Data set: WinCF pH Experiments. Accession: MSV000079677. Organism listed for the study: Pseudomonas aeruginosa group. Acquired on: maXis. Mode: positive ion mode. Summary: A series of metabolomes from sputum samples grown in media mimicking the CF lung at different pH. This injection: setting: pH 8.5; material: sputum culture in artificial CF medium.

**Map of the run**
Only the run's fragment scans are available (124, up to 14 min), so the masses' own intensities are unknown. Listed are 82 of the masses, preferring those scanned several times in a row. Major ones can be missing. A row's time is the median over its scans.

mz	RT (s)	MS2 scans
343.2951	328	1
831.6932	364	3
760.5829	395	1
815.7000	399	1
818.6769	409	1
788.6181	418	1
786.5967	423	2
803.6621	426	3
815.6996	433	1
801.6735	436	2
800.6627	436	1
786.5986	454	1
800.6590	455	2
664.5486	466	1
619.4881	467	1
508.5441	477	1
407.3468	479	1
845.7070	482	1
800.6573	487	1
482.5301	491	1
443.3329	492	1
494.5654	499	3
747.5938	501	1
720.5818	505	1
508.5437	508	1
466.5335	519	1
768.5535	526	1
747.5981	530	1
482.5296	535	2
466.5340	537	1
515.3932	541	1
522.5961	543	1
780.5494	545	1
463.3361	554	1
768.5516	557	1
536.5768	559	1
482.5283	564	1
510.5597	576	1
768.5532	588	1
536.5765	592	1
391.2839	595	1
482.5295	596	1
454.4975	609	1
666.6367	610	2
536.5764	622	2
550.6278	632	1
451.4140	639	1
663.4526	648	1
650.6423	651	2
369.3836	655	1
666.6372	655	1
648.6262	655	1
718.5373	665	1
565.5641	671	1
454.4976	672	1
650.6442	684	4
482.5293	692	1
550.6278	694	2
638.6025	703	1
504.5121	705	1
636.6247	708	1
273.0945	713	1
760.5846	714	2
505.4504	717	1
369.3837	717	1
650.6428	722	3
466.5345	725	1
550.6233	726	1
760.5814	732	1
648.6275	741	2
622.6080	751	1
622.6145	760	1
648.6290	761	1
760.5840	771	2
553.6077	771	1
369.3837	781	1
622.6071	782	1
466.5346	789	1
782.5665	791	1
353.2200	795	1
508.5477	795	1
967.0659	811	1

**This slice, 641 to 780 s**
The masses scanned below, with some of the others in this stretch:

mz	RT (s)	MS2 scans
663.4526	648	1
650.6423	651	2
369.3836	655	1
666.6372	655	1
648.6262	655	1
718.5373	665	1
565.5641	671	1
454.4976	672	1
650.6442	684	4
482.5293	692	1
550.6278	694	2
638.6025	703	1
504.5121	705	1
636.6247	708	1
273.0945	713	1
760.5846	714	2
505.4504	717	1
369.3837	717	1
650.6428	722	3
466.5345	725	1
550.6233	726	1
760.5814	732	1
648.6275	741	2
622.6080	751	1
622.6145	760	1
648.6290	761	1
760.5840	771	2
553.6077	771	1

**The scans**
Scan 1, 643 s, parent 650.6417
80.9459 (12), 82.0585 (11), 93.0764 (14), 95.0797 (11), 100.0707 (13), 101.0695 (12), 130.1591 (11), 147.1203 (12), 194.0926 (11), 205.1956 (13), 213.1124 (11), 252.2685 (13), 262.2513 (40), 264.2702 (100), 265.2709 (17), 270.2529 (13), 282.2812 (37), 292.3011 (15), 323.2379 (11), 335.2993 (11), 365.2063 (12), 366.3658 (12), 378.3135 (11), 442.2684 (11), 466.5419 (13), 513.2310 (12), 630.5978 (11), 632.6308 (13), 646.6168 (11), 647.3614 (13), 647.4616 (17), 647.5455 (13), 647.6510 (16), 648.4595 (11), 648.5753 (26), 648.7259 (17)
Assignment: Cer 42:1;O2, C42H83NO3, [M+H]+; ceramide by its class-specific fragments. Only the total of carbons and double bonds is known.

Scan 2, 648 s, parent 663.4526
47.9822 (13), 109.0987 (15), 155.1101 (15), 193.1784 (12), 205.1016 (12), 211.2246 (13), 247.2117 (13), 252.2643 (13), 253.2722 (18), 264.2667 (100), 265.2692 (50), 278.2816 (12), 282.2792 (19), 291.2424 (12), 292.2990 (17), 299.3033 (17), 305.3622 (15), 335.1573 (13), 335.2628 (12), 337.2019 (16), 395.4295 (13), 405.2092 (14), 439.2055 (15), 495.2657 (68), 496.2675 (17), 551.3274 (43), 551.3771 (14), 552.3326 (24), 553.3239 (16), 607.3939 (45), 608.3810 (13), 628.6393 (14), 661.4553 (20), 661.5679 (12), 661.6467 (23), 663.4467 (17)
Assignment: Ion formula C42H64O4P+; adduct and structure open. A better scan would help confirm this. Much of the strong signal is not assigned to this ion.

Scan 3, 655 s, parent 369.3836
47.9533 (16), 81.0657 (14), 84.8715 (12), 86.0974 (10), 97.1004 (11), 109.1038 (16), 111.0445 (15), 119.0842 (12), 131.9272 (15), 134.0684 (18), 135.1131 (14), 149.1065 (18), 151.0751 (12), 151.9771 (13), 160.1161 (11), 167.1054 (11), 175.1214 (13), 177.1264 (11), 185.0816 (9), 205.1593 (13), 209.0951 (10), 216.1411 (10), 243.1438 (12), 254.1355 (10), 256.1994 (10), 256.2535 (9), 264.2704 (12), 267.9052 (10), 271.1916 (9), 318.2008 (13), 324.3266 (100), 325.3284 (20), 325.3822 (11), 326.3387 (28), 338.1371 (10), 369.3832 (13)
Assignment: Mass differences fit C2H7N to 324.3266. Ion formula probably C23H49N2O+. Much of the strong signal is not assigned to this ion.

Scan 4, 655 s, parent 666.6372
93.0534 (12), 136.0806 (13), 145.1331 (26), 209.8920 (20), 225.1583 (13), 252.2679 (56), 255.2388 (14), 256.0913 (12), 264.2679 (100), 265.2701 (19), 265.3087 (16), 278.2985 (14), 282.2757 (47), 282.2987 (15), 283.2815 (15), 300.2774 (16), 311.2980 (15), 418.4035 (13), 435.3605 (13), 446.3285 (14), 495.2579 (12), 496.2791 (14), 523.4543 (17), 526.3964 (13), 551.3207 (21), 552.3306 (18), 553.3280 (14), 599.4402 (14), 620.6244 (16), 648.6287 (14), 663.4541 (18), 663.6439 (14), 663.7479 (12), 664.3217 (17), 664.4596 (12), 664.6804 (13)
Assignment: Mass differences fit H2O to 648.6287. Probably Cer 42:1;O3, C42H83NO4, as [M+H]+. Much of the strong signal is not assigned to this ion.

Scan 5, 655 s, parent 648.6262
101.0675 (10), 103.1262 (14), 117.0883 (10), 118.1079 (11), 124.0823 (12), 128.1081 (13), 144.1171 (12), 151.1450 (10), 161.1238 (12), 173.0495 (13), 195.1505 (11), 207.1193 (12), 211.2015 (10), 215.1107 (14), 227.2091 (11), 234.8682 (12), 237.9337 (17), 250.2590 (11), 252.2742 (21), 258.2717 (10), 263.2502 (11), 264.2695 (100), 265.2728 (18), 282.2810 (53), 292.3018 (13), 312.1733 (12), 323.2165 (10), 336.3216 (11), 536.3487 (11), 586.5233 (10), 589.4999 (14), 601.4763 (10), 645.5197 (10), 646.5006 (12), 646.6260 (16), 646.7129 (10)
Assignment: Comes out with scan 4, and together they fit one molecule, C42H83NO4, as [M+H]+ there and [M+H-H2O]+ here. From this scan alone: Level 3: Cer 18:1;O2/24:1 | C42H81NO3 | [M+H]+. Double-bond positions are not determined.

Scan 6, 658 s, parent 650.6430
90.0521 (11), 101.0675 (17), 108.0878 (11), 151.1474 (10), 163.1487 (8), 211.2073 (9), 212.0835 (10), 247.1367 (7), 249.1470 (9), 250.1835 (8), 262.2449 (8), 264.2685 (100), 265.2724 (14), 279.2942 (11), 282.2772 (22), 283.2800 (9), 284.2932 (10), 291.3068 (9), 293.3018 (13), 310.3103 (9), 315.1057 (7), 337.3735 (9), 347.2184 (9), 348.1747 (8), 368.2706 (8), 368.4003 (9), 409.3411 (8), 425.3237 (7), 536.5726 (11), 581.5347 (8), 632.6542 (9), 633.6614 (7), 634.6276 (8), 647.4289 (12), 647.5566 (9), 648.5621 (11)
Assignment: Fragment formulas: 282.2772 C18H36NO+, 264.2685 C18H34N+. ceramide; Cer 18:1;O2/24:0; C42H83NO3; [M+H]+. Double-bond positions are not determined.

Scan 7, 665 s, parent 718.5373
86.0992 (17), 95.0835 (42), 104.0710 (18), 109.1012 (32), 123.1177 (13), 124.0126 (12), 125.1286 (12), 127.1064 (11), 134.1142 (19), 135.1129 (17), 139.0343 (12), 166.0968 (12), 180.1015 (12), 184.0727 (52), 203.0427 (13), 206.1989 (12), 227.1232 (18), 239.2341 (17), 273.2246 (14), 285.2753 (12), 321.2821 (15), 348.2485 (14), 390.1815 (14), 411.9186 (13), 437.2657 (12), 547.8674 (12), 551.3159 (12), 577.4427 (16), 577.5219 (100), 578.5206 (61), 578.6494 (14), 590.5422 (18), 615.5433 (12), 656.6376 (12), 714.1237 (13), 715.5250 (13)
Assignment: Assigned product ions: 577.5219 C37H69O4+, 184.0727 C5H15NO4P+. Ion formula C39H77NO8P+; adduct and structure open.

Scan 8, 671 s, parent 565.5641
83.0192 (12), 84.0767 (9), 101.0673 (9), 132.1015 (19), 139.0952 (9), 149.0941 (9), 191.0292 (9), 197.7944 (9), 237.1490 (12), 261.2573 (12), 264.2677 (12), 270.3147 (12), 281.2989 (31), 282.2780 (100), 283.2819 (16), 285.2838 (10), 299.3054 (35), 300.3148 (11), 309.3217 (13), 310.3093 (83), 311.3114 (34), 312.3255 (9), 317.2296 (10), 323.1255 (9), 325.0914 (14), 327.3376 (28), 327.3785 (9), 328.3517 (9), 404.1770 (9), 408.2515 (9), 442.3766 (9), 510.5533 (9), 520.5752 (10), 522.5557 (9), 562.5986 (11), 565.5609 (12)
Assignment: Ion formula probably C36H73N2O2+. This spectrum alone may not be enough to confirm it. Confidence 0.55.
Ranked candidates for C36H72N2O2 [M+H]+: N-[2-(hexadecanoylamino)ethyl]octadecanamide, CCCCCCCCCCCCCCCCCC(=O)NCCNC(=O)CCCCCCCCCCCCCCC 7% | CCCCCCCCCCCCCCCC(=O)NCCN(CC)C(=O)CCCCCCCCCCCCCCC (in silico) 3% | none of these 90%

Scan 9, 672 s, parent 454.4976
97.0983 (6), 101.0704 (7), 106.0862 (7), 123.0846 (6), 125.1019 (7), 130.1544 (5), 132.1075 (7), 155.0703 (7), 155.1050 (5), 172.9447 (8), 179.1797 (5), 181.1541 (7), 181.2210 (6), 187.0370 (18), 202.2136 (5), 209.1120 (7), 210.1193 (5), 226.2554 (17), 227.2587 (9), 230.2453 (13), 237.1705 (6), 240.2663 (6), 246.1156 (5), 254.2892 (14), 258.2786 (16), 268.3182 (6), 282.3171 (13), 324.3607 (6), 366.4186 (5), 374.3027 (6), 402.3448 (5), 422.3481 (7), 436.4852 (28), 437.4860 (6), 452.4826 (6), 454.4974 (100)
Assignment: Mass differences fit H2O to 436.4852. Fragments: 436.4852 C30H62N+, 324.3607 C22H46N+, 282.3171 C19H40N+, 258.2786 C16H36NO+, 179.1797 C13H23+. Ion formula probably C30H64NO+.

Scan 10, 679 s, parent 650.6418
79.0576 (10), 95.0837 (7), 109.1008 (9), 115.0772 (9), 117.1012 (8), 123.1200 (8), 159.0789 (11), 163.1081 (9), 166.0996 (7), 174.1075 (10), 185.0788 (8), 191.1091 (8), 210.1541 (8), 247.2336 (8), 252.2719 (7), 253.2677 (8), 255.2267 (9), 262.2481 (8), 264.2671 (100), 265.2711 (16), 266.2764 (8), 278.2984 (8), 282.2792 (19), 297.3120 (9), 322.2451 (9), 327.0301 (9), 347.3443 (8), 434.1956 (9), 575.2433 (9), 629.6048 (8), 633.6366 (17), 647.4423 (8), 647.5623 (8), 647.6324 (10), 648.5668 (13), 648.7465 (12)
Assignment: ceramide; Cer 18:1;O2/24:0; C42H83NO3; [M+H]+.

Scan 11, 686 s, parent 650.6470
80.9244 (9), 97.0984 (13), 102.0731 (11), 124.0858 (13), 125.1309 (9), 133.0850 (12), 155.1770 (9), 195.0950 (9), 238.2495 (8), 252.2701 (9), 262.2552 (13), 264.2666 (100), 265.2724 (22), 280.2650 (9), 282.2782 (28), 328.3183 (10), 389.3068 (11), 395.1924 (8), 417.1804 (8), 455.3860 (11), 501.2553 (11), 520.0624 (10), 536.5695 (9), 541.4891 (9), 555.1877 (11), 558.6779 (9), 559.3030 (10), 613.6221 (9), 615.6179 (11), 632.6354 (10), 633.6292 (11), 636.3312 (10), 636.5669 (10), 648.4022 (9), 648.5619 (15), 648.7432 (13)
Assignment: ceramide; Cer 18:1;O2/24:0; C42H83NO3; [M+H]+. Double-bond positions are not determined.

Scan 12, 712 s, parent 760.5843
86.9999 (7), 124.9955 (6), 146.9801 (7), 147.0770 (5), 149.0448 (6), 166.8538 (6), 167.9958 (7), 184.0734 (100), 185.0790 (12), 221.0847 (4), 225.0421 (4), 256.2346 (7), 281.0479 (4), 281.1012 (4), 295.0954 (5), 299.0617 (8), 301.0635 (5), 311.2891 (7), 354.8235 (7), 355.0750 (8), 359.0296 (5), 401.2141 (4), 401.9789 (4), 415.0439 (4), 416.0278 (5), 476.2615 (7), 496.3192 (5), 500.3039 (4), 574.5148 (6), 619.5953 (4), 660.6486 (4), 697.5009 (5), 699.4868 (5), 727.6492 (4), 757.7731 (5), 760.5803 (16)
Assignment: Likely formula C42H82NO8P ([M+H]+, ion C42H83NO8P+). Confidence 0.96.

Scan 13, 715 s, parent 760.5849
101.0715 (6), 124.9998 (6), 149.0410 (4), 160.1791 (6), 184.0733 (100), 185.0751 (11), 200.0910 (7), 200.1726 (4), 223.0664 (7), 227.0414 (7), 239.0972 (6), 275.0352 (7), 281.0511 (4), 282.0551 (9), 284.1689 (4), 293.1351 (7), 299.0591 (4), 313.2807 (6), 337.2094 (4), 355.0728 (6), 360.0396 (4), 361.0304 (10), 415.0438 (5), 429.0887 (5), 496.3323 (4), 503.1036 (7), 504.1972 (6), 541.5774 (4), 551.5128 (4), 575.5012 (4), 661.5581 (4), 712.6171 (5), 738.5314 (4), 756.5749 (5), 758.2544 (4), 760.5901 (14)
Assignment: Lipid: PC 34:1 (C42H82NO8P, [M+H]+). Sum composition; the individual chains are not resolved.

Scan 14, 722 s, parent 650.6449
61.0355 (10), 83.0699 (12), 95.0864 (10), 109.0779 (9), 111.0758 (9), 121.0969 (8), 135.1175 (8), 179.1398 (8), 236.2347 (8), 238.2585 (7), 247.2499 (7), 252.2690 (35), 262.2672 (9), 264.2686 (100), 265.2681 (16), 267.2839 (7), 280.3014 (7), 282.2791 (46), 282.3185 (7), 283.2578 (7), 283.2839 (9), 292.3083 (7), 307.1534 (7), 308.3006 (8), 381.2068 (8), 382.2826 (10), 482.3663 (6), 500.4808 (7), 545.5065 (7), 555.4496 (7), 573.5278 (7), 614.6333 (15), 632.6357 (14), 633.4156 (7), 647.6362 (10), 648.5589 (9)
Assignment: [M+H]+ of Cer 18:1;O2/24:0, C42H83NO3 (rule-based lipid annotation).

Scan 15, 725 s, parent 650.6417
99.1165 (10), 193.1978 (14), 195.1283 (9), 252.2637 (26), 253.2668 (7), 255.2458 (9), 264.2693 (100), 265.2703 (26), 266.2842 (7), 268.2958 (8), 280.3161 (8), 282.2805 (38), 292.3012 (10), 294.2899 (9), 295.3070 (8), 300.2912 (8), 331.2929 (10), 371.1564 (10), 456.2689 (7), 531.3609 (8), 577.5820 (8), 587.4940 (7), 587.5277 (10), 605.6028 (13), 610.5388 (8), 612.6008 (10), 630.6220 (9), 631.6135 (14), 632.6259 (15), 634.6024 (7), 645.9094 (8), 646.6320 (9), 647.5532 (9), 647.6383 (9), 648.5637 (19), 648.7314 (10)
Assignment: Fragments are those of a ceramide. Mass fits Cer 18:1;O2/24:0, C42H83NO3, as [M+H]+. Double-bond positions are not determined.

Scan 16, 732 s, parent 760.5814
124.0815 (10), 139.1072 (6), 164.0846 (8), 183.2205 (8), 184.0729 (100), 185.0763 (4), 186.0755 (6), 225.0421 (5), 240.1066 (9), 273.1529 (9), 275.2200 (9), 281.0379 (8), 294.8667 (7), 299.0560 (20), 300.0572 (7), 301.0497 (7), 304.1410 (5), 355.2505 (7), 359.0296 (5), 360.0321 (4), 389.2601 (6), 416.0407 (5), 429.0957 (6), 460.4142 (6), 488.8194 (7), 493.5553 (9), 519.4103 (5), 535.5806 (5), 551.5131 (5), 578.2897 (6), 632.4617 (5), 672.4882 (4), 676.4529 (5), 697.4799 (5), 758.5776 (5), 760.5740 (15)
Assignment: PC 34:1, C42H82NO8P, [M+H]+; phosphatidylcholine by its class-specific fragments.

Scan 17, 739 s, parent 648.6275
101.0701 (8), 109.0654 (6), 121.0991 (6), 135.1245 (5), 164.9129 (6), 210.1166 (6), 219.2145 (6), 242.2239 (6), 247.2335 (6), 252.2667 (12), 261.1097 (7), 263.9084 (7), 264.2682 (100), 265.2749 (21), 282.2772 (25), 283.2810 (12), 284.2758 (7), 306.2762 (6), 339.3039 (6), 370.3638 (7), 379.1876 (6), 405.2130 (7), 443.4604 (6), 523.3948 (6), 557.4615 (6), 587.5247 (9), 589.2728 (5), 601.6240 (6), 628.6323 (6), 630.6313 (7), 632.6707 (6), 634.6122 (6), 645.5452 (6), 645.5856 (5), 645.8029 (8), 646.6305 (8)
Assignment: Fragments: 282.2772 C18H36NO+, 264.2682 C18H34N+, 252.2667 C17H34N+. The fragments point to ceramide: Cer 18:1;O2/24:1, C42H81NO3, [M+H]+. Double-bond positions are not determined.

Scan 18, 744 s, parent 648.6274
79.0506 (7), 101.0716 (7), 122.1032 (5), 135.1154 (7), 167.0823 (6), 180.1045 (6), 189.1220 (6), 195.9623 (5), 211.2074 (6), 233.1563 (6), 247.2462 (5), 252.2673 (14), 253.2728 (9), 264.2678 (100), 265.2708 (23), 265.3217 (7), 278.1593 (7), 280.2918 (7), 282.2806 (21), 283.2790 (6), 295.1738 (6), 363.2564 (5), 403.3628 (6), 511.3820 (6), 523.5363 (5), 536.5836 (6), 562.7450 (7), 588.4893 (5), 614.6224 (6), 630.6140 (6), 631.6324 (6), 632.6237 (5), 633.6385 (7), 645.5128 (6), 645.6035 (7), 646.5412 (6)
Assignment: Peaks explained: 282.2806 C18H36NO+, 264.2678 C18H34N+. Fragments are those of a ceramide. Mass fits Cer 18:1;O2/24:1, C42H81NO3, as [M+H]+. Double-bond positions are not determined.

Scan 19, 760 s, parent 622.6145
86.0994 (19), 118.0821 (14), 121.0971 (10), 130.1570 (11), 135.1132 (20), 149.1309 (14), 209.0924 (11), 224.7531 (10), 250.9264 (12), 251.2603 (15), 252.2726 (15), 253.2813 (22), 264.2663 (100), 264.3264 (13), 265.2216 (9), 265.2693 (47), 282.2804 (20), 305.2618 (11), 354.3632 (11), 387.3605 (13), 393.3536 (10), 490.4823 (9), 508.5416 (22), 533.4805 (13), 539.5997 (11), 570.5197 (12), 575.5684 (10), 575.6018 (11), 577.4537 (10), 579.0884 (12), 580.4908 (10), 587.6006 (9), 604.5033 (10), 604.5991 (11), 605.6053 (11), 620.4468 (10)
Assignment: Peaks explained: 604.5991 C40H78NO2+, 508.5416 C34H70NO+, 282.2804 C18H36NO+. Lipid: Cer 18:1;O2/22:0 (C40H79NO3, [M+H]+). Double-bond positions are not determined.

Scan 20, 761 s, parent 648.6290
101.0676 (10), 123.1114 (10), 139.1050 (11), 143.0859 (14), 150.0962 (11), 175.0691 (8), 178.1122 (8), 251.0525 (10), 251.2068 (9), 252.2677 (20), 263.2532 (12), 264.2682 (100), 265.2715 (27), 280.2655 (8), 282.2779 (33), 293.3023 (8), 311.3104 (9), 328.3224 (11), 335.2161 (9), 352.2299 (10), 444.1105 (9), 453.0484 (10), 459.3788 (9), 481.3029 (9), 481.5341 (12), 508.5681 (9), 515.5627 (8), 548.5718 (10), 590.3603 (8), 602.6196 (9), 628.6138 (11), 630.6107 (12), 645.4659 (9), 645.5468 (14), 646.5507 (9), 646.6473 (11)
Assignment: Level 3: Cer 18:1;O2/24:1 | C42H81NO3 | [M+H]+.

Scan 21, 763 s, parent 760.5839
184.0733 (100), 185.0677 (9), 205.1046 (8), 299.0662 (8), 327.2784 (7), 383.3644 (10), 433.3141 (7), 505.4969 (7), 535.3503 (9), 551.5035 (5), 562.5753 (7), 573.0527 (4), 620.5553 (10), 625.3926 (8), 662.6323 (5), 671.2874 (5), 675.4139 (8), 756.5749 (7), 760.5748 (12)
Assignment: phosphatidylcholine; PC 34:1; C42H82NO8P; [M+H]+. Only the total of carbons and double bonds is known.

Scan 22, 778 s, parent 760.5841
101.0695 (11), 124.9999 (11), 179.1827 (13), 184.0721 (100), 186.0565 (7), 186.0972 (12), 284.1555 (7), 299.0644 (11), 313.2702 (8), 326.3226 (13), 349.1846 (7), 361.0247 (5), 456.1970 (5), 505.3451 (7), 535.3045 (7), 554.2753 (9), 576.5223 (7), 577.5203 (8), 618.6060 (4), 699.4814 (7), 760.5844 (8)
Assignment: Fragment formulas: 577.5203 C37H69O4+, 184.0721 C5H15NO4P+, 124.9999 C2H6O4P+. Level 3: PC 34:1 | C42H82NO8P | [M+H]+. Only the total of carbons and double bonds is known.

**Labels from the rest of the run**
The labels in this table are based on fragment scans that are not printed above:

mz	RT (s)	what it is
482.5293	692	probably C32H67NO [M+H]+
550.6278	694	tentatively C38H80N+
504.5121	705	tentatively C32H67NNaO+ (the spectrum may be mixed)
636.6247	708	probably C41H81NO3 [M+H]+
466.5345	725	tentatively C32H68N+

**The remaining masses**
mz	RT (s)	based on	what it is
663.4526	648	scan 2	probably C42H64O4P+ (the spectrum may be mixed)
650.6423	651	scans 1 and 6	Cer 42:1;O2, C42H83NO3 [M+H]+
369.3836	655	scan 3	tentatively C23H49N2O+ (the spectrum may be mixed)
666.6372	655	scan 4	likely Cer 42:1;O3, C42H83NO4 [M+H]+ (the spectrum may be mixed)
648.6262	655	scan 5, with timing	Cer 18:1;O2/24:1, C42H81NO3 [M+H]+, though it may just be [M+H-H2O]+ of the molecule that gives 666.6372 (likely Cer 42:1;O3)
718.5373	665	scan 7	probably C39H77NO8P+
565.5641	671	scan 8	tentatively C36H73N2O2+
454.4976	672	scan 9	tentatively C30H64NO+
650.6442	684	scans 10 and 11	Cer 18:1;O2/24:0, C42H83NO3 [M+H]+
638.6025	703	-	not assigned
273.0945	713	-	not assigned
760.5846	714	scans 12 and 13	PC 34:1, C42H82NO8P [M+H]+
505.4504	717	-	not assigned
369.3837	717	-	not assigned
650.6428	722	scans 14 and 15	Cer 18:1;O2/24:0, C42H83NO3 [M+H]+
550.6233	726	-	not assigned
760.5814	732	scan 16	PC 34:1, C42H82NO8P [M+H]+
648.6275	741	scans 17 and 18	Cer 18:1;O2/24:1, C42H81NO3 [M+H]+
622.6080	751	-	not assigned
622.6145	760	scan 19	Cer 18:1;O2/22:0, C40H79NO3 [M+H]+
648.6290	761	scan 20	Cer 18:1;O2/24:1, C42H81NO3 [M+H]+
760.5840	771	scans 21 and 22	PC 34:1, C42H82NO8P [M+H]+
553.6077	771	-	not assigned